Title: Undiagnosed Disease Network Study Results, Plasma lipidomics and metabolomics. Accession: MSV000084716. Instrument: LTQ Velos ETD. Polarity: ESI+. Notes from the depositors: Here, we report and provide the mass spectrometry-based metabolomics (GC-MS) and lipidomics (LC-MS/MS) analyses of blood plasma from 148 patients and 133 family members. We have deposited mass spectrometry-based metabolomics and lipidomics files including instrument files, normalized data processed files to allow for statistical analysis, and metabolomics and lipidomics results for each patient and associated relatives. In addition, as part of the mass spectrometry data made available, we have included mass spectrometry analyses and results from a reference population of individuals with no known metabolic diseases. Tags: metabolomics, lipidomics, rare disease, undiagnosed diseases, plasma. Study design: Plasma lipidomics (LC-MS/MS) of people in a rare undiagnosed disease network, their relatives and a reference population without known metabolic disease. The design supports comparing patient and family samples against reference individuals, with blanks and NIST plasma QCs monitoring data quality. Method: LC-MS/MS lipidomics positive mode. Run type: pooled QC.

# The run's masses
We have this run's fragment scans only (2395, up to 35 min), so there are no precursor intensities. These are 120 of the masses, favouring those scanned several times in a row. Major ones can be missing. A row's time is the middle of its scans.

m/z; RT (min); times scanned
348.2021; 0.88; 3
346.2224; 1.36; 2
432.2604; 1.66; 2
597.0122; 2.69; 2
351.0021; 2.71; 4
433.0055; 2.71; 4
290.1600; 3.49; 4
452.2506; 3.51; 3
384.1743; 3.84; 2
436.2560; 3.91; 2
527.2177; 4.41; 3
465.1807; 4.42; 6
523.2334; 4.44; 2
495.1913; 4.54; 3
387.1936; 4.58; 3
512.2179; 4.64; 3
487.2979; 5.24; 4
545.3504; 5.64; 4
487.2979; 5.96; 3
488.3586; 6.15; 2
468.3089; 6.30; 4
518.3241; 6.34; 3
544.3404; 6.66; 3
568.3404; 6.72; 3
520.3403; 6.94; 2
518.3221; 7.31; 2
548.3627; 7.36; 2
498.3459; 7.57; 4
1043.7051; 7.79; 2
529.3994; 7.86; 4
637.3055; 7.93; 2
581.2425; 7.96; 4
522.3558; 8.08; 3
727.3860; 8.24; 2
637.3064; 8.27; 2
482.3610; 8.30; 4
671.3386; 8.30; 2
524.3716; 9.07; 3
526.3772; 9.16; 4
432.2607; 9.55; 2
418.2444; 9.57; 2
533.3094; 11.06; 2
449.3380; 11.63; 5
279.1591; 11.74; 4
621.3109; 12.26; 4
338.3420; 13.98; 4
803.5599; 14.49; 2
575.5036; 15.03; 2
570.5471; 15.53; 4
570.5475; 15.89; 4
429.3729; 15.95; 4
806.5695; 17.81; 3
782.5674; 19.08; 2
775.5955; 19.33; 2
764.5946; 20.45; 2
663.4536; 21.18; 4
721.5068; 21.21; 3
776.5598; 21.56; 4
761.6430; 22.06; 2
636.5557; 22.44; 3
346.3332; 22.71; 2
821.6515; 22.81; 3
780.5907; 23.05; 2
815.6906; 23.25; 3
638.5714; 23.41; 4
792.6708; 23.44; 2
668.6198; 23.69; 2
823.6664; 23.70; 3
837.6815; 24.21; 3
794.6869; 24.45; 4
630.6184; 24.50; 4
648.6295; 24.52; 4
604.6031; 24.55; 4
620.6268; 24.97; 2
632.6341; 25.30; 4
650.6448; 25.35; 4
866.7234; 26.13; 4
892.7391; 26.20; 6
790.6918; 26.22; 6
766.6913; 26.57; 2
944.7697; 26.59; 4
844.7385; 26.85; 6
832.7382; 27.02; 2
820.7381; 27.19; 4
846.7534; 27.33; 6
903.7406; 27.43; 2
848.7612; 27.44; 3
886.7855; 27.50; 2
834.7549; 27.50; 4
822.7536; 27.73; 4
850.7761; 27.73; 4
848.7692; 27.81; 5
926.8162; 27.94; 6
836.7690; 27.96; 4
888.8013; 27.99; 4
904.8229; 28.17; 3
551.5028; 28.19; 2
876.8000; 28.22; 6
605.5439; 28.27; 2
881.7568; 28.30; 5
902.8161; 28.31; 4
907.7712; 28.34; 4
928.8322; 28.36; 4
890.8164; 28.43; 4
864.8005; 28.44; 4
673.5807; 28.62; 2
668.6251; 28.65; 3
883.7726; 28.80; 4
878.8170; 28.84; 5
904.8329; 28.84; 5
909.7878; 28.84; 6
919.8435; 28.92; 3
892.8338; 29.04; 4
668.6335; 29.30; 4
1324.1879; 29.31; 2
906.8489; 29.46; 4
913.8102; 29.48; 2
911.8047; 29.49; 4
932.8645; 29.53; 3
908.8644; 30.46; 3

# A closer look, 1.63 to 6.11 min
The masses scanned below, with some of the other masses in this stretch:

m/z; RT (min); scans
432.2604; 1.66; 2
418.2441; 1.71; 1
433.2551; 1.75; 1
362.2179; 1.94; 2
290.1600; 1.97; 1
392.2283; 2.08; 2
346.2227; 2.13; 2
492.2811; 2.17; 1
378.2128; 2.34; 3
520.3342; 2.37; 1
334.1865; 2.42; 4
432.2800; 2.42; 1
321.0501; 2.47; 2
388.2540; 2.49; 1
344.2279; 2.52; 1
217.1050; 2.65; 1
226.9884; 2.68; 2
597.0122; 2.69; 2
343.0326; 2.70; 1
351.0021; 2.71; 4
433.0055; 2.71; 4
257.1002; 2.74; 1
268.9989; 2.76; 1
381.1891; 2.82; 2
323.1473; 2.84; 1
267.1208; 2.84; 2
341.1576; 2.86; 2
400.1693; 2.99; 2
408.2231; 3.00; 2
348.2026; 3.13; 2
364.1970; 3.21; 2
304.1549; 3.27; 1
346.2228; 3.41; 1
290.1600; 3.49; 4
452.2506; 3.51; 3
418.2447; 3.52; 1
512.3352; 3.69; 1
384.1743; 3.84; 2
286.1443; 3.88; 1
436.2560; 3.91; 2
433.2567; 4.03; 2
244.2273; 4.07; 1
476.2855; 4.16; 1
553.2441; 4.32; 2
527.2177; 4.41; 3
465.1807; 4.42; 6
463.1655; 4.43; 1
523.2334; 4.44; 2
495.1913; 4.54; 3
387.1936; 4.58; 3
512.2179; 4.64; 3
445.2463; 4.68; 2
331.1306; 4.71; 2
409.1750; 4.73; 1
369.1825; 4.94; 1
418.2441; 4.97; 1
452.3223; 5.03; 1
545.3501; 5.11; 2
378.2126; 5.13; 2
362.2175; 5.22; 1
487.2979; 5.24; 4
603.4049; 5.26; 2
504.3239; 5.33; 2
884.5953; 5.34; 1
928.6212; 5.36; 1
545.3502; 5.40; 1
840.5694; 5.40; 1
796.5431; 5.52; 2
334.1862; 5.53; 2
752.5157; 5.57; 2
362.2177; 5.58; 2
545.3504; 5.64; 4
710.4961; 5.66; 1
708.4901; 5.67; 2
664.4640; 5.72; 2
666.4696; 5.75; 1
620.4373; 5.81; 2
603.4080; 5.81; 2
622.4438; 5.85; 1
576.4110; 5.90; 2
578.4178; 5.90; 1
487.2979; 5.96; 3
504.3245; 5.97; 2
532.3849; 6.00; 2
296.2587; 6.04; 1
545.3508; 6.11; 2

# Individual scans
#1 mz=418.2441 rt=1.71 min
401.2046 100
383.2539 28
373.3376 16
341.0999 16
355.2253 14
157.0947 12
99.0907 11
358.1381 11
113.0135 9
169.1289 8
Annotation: Ion formula probably C20H36NO8+. This scan alone may not settle the call.

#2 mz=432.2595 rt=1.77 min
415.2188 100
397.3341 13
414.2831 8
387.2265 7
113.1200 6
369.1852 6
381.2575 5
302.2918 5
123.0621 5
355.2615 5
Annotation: Ion formula probably C21H38NO8+. This scan alone may not settle the call.

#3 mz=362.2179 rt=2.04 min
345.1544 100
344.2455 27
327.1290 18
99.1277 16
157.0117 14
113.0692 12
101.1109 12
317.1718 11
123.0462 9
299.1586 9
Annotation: The ion is C17H32NO7+. This scan alone may not settle the call. Some main peaks are unassigned, so the spectrum may be mixed.

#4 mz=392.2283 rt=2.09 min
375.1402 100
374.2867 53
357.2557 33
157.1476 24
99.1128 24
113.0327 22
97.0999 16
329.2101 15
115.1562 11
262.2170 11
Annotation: Ion formula probably C18H34NO8+. This scan alone may not settle the call. Some main peaks are unassigned, so the spectrum may be mixed.

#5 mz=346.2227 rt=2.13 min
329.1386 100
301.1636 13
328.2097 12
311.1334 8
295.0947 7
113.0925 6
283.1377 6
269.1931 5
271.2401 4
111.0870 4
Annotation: The ion is C17H32NO6+. This scan alone may not settle the call.

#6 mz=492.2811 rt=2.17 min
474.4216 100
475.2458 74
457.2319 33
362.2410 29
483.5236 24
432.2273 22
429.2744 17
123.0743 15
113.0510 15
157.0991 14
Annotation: The ion is C23H42NO10+. This scan alone may not settle the call.

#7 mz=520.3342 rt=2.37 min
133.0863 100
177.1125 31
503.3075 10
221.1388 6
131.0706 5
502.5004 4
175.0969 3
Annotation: Likely undecaethylene glycol, OCCOCCOCCOCCOCCOCCOCCOCCOCCOCCOCCO (C22H46O12, [M+NH4]+). Confidence 0.86. Class: Organooxygen compounds.
Peaks: 131.0706 C6H11O3+; 133.0863 C6H13O3+ (*CCOCCOCCO); 177.1125 C8H17O4+ (*CCOCCOCCOCCO); 221.1388 C10H21O5+ (*CCOCCOCCOCCOCCO); 503.3075 C22H47O12+ (loss of NH3)
Ranked candidates for C22H46O12 [M+NH4]+: undecaethylene glycol, OCCOCCOCCOCCOCCOCCOCCOCCOCCOCCOCCO, p=0.86; something else, p=0.14

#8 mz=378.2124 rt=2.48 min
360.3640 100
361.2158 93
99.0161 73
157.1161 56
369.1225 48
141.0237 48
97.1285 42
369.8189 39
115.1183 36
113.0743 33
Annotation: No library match. No formula scored well.

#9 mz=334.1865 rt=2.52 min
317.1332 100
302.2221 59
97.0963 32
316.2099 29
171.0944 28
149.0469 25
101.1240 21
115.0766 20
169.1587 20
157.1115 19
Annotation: The ion is C15H28NO7+. This scan alone may not settle the call. Some main peaks are unassigned, so the spectrum may be mixed.

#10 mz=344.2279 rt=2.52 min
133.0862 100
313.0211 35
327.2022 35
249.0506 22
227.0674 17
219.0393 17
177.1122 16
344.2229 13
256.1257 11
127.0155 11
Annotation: Tentatively heptaethylene glycol, OCCOCCOCCOCCOCCOCCOCCO or a related isomer (C14H30O8, [M+NH4]+). Confidence 0.58.
Peaks: 133.0862 C6H13O3+; 177.1122 C8H17O4+; 327.2022 C14H31O8+ (loss of NH3)
Ranked candidates for C14H30O8 [M+NH4]+: heptaethylene glycol, OCCOCCOCCOCCOCCOCCOCCO, p=0.34; something else, p=0.66

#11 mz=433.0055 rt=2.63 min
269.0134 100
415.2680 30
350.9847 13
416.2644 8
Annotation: Reads as salt cluster ion (C10H15O10Na6+). This scan alone may not settle the call. Confidence 0.85.

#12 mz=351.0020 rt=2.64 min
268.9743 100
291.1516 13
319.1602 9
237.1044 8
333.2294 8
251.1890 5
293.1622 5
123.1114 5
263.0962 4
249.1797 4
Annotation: Reads as salt cluster ion (C8H12O8Na5+). This scan alone may not settle the call. Confidence 0.85.

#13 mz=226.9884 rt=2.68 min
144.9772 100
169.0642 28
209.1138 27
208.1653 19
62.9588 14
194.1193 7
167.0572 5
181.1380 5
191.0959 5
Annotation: Reads as salt cluster ion (C4H7O5Na4+). This scan alone may not settle the call. Confidence 0.95.

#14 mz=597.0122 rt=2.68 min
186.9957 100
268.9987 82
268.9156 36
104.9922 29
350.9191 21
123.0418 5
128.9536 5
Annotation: Reads as salt cluster ion (C14H21O14Na8+). Confidence 0.94.

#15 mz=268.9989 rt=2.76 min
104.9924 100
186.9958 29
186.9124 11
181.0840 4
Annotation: Ion formula probably C10H7Cl2N4O+. This scan alone may not settle the call. Some main peaks are unassigned, so the spectrum may be mixed.

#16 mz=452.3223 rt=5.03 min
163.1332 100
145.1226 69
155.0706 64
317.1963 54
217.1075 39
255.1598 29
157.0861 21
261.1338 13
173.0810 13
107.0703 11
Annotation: Likely Bis[2-(2-butoxyethoxy)ethyl] hexandioate, CCCCOCCOCCOC(=O)CCCCC(=O)OCCOCCOCCCC (C22H42O8, [M+NH4]+). Confidence 0.72.
Peaks: 107.0703 C4H11O3+; 145.1226 C8H17O2+ (*CCOCCOCCCC); 155.0706 C8H11O3+; 157.0861 C8H13O3+; 163.1332 C8H19O3+ (*OCCOCCOCCCC); 173.0810 C8H13O4+; 217.1075 C10H17O5+
Ranked candidates for C22H42O8 [M+NH4]+: Bis[2-(2-butoxyethoxy)ethyl] hexandioate, CCCCOCCOCCOC(=O)CCCCC(=O)OCCOCCOCCCC, p=0.72; bis[2-[2-(2-methylpropoxy)ethoxy]ethyl] hexanedioate, CC(C)COCCOCCOC(=O)CCCCC(=O)OCCOCCOCC(C)C, p=0.07; bis[2-(2-butoxyethoxy)ethyl] 3-methylpentanedioate, CCCCOCCOCCOC(=O)CC(C)CC(=O)OCCOCCOCCCC, p=0.03; something else, p=0.18

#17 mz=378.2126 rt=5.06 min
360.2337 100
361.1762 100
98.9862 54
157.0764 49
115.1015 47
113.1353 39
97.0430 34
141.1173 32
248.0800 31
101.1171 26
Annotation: Ion formula probably C17H32NO8+. This scan alone may not settle the call. Some main peaks are unassigned, so the spectrum may be mixed.

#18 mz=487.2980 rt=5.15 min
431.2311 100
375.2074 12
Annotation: The ion is C29H44O4P+. This scan alone may not settle the call.

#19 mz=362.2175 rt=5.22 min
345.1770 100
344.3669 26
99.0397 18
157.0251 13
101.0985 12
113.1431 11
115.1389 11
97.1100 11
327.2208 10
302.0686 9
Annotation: The ion is C17H32NO7+. This scan alone may not settle the call.

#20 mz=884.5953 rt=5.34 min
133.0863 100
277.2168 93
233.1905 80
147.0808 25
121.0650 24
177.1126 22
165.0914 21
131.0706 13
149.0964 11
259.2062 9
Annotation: Ion C44H86NO16+, likely [M+NH4]+ of C44H82O16; structure open. Confidence 0.72.
Peaks: 121.0650 C8H9O+; 131.0706 C6H11O3+; 133.0863 C6H13O3+; 147.0808 C10H11O+; 149.0964 C10H13O+; 165.0914 C10H13O2+; 177.1126 C8H17O4+; 233.1905 C16H25O+; 259.2062 C18H27O+; 277.2168 C18H29O2+
Ranked candidates for C44H82O16 [M+NH4]+: CC(C)(C)CC(C)(C)c1ccc(OCCOCCOCCOCCOCCOCCOCCOCCOCCOCCOCCOCCOCCOCCOCCO)cc1, p=0.42; CCCCCCCCc1ccc(OCCOCCOCCOCCOCCOCCOCCOCCOCCOCCOCCOCCOCCOCCOCCO)cc1, p=0.12; something else, p=0.46

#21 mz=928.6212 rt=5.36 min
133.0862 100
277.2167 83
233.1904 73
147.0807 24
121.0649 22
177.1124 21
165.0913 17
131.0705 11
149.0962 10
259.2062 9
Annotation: Ion C46H90NO17+, likely [M+NH4]+ of C46H86O17; structure open. Confidence 0.76.
Peaks: 121.0649 C8H9O+; 131.0705 C6H11O3+; 133.0862 C6H13O3+; 147.0807 C10H11O+; 149.0962 C10H13O+; 165.0913 C10H13O2+; 177.1124 C8H17O4+; 233.1904 C16H25O+; 259.2062 C18H27O+; 277.2167 C18H29O2+
Ranked candidates for C46H86O17 [M+NH4]+: CC(C)(C)CC(C)(C)c1ccc(OCCOCCOCCOCCOCCOCCOCCOCCOCCOCCOCCOCCOCCOCCOCCOCCO)cc1, p=0.27; CCCCCCCCc1ccc(OCCOCCOCCOCCOCCOCCOCCOCCOCCOCCOCCOCCOCCOCCOCCOCCO)cc1, p=0.13; something else, p=0.60

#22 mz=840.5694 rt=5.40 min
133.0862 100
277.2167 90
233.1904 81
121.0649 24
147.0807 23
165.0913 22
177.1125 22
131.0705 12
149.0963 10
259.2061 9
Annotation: Ion C42H82NO15+, likely [M+NH4]+ of C42H78O15; structure open. Confidence 0.90.
Peaks: 121.0649 C8H9O+; 131.0705 C6H11O3+; 133.0862 C6H13O3+; 147.0807 C10H11O+; 149.0963 C10H13O+; 165.0913 C10H13O2+; 177.1125 C8H17O4+; 233.1904 C16H25O+; 259.2061 C18H27O+; 277.2167 C18H29O2+
Ranked candidates for C42H78O15 [M+NH4]+: Triton X-100.14, CC(C)(C)CC(C)(C)c1ccc(OCCOCCOCCOCCOCCOCCOCCOCCOCCOCCOCCOCCOCCOCCO)cc1, p=0.45; CCCCCCCCc1ccc(OCCOCCOCCOCCOCCOCCOCCOCCOCCOCCOCCOCCOCCOCCO)cc1, p=0.15; something else, p=0.40

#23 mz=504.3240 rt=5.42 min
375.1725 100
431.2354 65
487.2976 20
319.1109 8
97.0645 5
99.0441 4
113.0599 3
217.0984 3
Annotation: Ion formula probably C29H47NO4P+. Confidence 0.59.
Peaks: 97.0645 C6H9O+; 319.1109 C17H20O4P+ (loss of C12H27N); 375.1725 C21H28O4P+ (loss of C8H19N); 431.2354 C25H36O4P+ (loss of C4H11N); 487.2976 C29H44O4P+ (loss of NH3)
Ranked candidates for C29H43O4P [M+NH4]+: CC(C)(C)c1cc2c(c(C(C)(C)C)c1)OP(=O)(O)Oc1c(cc(C(C)(C)C)cc1C(C)(C)C)C2, p=0.47; something else, p=0.53

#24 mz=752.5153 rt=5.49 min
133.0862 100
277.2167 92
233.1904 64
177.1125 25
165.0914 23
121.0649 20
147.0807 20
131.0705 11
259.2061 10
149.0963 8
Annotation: Tentatively CC(C)(C)CC(C)(C)c1ccc(OCCOCCOCCOCCOCCOCCOCCOCCOCCOCCOCCOCCO)cc1 or a related isomer (C38H70O13, [M+NH4]+). Confidence 0.51.
Peaks: 121.0649 C8H9O+; 131.0705 C6H11O3+; 133.0862 C6H13O3+; 147.0807 C10H11O+; 149.0963 C10H13O+; 165.0914 C10H13O2+; 177.1125 C8H17O4+; 233.1904 C16H25O+; 259.2061 C18H27O+; 277.2167 C18H29O2+
Ranked candidates for C38H70O13 [M+NH4]+: CC(C)(C)CC(C)(C)c1ccc(OCCOCCOCCOCCOCCOCCOCCOCCOCCOCCOCCOCCO)cc1, p=0.42; CCCCCCCCc1ccc(OCCOCCOCCOCCOCCOCCOCCOCCOCCOCCOCCOCCO)cc1, p=0.17; something else, p=0.41

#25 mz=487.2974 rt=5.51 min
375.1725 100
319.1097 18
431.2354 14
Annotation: Tentatively CC(C)(C)c1cc2c(c(C(C)(C)C)c1)OP(=O)(O)Oc1c(cc(C(C)(C)C)cc1C(C)(C)C)C2 (C29H43O4P, [M+H]+). Confidence 0.54.
Peaks: 319.1097 C17H20O4P+ (loss of C12H24); 375.1725 C21H28O4P+ (loss of C8H16); 431.2354 C25H36O4P+ (loss of C4H8)
Ranked candidates for C29H43O4P [M+H]+: CC(C)(C)c1cc2c(c(C(C)(C)C)c1)OP(=O)(O)Oc1c(cc(C(C)(C)C)cc1C(C)(C)C)C2, p=0.54; CC(C)(C)c1ccc2c(C(C)(C)C)c1Cc1c(C(C)(C)C)ccc(c1C(C)(C)C)OP(=O)(O)O2, p=0.04; COP1(=O)Oc2c(cc(C(C)(C)C)cc2C(C)(C)C)-c2cc(C(C)(C)C)cc(C(C)(C)C)c2O1, p=0.04; CC(C)(C)c1cc2c(c(C(C)(C)C)c1)Cc1c(cc(C(C)(C)C)cc1C(C)(C)C)OP(=O)(O)O2, p=0.04; something else, p=0.34

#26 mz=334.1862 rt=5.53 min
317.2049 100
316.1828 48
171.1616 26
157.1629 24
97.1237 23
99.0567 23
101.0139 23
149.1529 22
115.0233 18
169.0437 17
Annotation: The ion is C15H28NO7+. This scan alone may not settle the call. Some main peaks are unassigned, so the spectrum may be mixed.

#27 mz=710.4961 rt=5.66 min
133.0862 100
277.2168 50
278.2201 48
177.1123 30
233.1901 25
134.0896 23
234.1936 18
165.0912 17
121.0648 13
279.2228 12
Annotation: Ion formula probably C36H70NO12+. What was isolated is the M+2 isotope of that ion. Confidence 0.73.

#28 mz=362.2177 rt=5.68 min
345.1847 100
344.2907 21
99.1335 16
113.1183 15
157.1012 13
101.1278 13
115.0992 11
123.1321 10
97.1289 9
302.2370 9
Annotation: The ion is C17H32NO7+. This scan alone may not settle the call. Some main peaks are unassigned, so the spectrum may be mixed.

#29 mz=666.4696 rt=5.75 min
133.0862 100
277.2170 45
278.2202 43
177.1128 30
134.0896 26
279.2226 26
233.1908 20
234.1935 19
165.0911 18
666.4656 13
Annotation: Ion C34H66NO11+, likely [M+NH4]+ of C34H62O11; structure open. What was isolated is the M+2 isotope of that ion. Confidence 0.76.

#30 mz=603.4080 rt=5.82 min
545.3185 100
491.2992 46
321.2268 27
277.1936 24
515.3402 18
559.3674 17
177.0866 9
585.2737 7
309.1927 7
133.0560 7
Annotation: Ion formula probably C32H59O10+. This scan alone may not settle the call. Some main peaks are unassigned, so the spectrum may be mixed.

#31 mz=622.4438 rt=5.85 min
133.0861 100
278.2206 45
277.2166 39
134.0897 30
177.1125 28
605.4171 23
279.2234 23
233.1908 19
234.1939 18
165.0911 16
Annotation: Tentatively CCCCCCCCc1ccc(OCCOCCOCCOCCOCCOCCOCCOCCOCCO)cc1 or a related isomer (C32H58O10, [M+NH4]+). What was isolated is the M+2 isotope of that ion. Confidence 0.51.

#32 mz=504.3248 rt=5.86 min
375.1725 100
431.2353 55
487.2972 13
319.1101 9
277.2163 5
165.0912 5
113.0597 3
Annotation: Ion formula probably C29H47NO4P+. Confidence 0.59.
Peaks: 319.1101 C17H20O4P+ (loss of C12H27N); 375.1725 C21H28O4P+ (loss of C8H19N); 431.2353 C25H36O4P+ (loss of C4H11N); 487.2972 C29H44O4P+ (loss of NH3)
Ranked candidates for C29H43O4P [M+NH4]+: CC(C)(C)c1cc2c(c(C(C)(C)C)c1)OP(=O)(O)Oc1c(cc(C(C)(C)C)cc1C(C)(C)C)C2, p=0.47; something else, p=0.53

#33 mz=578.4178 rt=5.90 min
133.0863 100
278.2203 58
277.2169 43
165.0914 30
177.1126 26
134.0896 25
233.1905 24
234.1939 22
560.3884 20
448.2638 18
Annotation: Ion C30H58NO9+, likely [M+NH4]+ of C30H54O9; structure open. What was isolated is the M+2 isotope of that ion. Confidence 0.80.

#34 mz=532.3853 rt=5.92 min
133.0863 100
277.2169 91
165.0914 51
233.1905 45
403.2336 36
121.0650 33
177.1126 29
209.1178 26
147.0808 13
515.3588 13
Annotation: Likely CC(C)(C)CC(C)(C)c1ccc(OCCOCCOCCOCCOCCOCCOCCO)cc1 (C28H50O8, [M+NH4]+). Confidence 0.73.
Peaks: 121.0650 C8H9O+; 147.0808 C10H11O+; 165.0914 C10H13O2+; 209.1178 C12H17O3+; 233.1905 C16H25O+ (*CCOc1ccc(C(C)(C)CC(C)(C)C)cc1); 277.2169 C18H29O2+ (*CCOCCOc1ccc(C(C)(C)CC(C)(C)C)cc1); 403.2336 C20H35O8+ (*c1ccc(OCCOCCOCCOCCOCCOCCOCCO)cc1); 515.3588 C28H51O8+ (loss of NH3)
Ranked candidates for C28H50O8 [M+NH4]+: CC(C)(C)CC(C)(C)c1ccc(OCCOCCOCCOCCOCCOCCOCCO)cc1, p=0.73; something else, p=0.27

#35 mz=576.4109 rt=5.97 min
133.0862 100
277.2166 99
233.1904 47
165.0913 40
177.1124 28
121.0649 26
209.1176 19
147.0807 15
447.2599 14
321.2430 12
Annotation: Tentatively Anapoe-X-114, CC(C)(C)CC(C)(C)c1ccc(OCCOCCOCCOCCOCCOCCOCCOCCO)cc1 (C30H54O9, [M+NH4]+). Confidence 0.61.
Peaks: 121.0649 C8H9O+; 133.0862 C6H13O3+; 147.0807 C10H11O+; 165.0913 C10H13O2+; 177.1124 C8H17O4+; 209.1176 C12H17O3+; 233.1904 C16H25O+; 277.2166 C18H29O2+; 447.2599 C22H39O9+ (loss of C8H19N)
Ranked candidates for C30H54O9 [M+NH4]+: Anapoe-X-114, CC(C)(C)CC(C)(C)c1ccc(OCCOCCOCCOCCOCCOCCOCCOCCO)cc1, p=0.61; something else, p=0.39

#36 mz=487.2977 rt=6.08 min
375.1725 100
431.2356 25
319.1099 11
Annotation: Tentatively CC(C)(C)c1cc2c(c(C(C)(C)C)c1)OP(=O)(O)Oc1c(cc(C(C)(C)C)cc1C(C)(C)C)C2 (C29H43O4P, [M+H]+). Confidence 0.52.
Peaks: 319.1099 C17H20O4P+ (loss of C12H24); 375.1725 C21H28O4P+ (loss of C8H16); 431.2356 C25H36O4P+ (loss of C4H8)
Ranked candidates for C29H43O4P [M+H]+: CC(C)(C)c1cc2c(c(C(C)(C)C)c1)OP(=O)(O)Oc1c(cc(C(C)(C)C)cc1C(C)(C)C)C2, p=0.52; CC(C)(C)c1ccc2c(C(C)(C)C)c1Cc1c(C(C)(C)C)ccc(c1C(C)(C)C)OP(=O)(O)O2, p=0.04; COP1(=O)Oc2c(cc(C(C)(C)C)cc2C(C)(C)C)-c2cc(C(C)(C)C)cc(C(C)(C)C)c2O1, p=0.04; CC(C)(C)c1cc2c(c(C(C)(C)C)c1)Cc1c(cc(C(C)(C)C)cc1C(C)(C)C)OP(=O)(O)O2, p=0.04; something else, p=0.36

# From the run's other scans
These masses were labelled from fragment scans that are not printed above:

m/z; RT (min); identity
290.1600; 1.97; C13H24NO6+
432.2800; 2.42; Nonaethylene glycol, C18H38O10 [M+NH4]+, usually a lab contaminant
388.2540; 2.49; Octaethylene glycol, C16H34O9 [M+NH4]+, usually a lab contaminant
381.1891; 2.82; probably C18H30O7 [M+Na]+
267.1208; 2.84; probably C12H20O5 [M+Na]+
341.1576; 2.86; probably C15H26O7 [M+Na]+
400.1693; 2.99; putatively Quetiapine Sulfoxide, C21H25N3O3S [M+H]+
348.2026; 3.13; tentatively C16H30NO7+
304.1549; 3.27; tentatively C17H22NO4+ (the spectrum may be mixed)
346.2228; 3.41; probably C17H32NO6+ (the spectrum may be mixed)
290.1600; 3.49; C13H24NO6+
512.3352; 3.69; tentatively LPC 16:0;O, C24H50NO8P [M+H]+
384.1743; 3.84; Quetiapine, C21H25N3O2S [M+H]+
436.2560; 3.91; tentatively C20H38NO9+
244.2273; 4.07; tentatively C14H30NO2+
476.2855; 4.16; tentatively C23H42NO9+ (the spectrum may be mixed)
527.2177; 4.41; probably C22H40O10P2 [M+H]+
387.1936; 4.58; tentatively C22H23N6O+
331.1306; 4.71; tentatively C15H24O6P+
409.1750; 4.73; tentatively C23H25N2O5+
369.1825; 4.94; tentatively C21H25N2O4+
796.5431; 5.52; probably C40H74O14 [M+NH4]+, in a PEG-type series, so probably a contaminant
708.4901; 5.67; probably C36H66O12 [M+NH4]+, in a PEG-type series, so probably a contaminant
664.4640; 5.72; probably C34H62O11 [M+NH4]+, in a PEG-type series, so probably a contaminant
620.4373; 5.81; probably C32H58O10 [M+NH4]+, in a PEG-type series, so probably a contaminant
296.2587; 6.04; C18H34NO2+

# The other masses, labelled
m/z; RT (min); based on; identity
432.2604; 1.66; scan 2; tentatively C21H38NO8+
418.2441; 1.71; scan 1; tentatively C20H36NO8+
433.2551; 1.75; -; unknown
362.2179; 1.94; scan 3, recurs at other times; probably C17H32NO7+ (the spectrum may be mixed) (perhaps background, or a peak's tail)
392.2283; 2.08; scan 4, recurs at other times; tentatively C18H34NO8+ (the spectrum may be mixed) (perhaps background, or a peak's tail)
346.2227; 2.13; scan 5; probably C17H32NO6+
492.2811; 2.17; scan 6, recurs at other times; probably C23H42NO10+ (perhaps background, or a peak's tail)
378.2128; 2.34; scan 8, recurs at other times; unknown (perhaps background, or a peak's tail)
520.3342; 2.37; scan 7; likely undecaethylene glycol, C22H46O12 [M+NH4]+, usually a lab contaminant
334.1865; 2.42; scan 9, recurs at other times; probably C15H28NO7+ (the spectrum may be mixed) (perhaps background, or a peak's tail)
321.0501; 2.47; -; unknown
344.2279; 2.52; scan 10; tentatively heptaethylene glycol or an isomer, C14H30O8 [M+NH4]+, usually a lab contaminant
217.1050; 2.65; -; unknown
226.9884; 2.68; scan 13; probably a salt cluster ion
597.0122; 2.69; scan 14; probably a salt cluster ion
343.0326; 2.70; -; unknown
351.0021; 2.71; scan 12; probably a salt cluster ion
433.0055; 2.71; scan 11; probably a salt cluster ion
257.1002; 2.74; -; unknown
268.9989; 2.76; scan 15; tentatively C10H7Cl2N4O+ (the spectrum may be mixed)
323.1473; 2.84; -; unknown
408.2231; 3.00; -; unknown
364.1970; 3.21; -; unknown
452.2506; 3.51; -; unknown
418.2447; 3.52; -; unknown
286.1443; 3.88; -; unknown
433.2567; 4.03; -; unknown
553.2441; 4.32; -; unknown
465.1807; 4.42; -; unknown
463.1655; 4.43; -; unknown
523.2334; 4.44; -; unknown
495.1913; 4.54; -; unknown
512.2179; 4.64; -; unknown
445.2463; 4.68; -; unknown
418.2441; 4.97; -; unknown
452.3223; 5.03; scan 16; likely Bis[2-(2-butoxyethoxy)ethyl] hexandioate, C22H42O8 [M+NH4]+, usually a lab contaminant
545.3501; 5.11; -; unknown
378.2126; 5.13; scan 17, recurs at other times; tentatively C17H32NO8+ (the spectrum may be mixed) (perhaps background, or a peak's tail)
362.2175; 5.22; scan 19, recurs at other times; probably C17H32NO7+ (perhaps background, or a peak's tail)
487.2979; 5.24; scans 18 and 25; tentatively CC(C)(C)c1cc2c(c(C(C)(C)C)c1)OP(=O)(O)Oc1c(cc(C(C)(C)C)cc1C(C)(C)C)C2, C29H43O4P [M+H]+, usually a lab contaminant
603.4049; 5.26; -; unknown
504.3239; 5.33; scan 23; tentatively C29H47NO4P+
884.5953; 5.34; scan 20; probably C44H82O16 [M+NH4]+, in a PEG-type series, so probably a contaminant
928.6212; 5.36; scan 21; probably C46H86O17 [M+NH4]+, in a PEG-type series, so probably a contaminant
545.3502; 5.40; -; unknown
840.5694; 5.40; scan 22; probably C42H78O15 [M+NH4]+, in a PEG-type series, so probably a contaminant
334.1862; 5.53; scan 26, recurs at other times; probably C15H28NO7+ (the spectrum may be mixed) (perhaps background, or a peak's tail)
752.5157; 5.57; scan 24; tentatively CC(C)(C)CC(C)(C)c1ccc(OCCOCCOCCOCCOCCOCCOCCOCCOCCOCCOCCOCCO)cc1 or an isomer, C38H70O13 [M+NH4]+, usually a lab contaminant
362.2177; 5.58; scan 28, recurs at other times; probably C17H32NO7+ (the spectrum may be mixed) (perhaps background, or a peak's tail)
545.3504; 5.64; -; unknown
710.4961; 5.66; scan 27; perhaps an isotope peak of C36H70NO12+
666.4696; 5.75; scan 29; perhaps an isotope peak of C34H66NO11+
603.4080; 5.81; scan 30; tentatively C32H59O10+ (the spectrum may be mixed)
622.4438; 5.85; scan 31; perhaps an isotope peak of C32H62NO10+
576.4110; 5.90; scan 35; tentatively Anapoe-X-114, C30H54O9 [M+NH4]+, usually a lab contaminant
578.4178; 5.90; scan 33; perhaps an isotope peak of C30H58NO9+
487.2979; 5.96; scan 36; tentatively CC(C)(C)c1cc2c(c(C(C)(C)C)c1)OP(=O)(O)Oc1c(cc(C(C)(C)C)cc1C(C)(C)C)C2, C29H43O4P [M+H]+, usually a lab contaminant
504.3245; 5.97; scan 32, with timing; probably [M+NH4]+ of the molecule that gives 487.2979 (C29H43O4P), usually a lab contaminant
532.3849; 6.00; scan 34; likely CC(C)(C)CC(C)(C)c1ccc(OCCOCCOCCOCCOCCOCCOCCO)cc1, C28H50O8 [M+NH4]+, usually a lab contaminant
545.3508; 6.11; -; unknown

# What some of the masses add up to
- At 5.96 min, 2 masses probably come from one molecule, tentatively CC(C)(C)c1cc2c(c(C(C)(C)C)c1)OP(=O)(O)Oc1c(cc(C(C)(C)C)cc1C(C)(C)C)C2 (C29H43O4P), usually a lab contaminant: 487.2979 [M+H]+ and 504.3245 [M+NH4]+.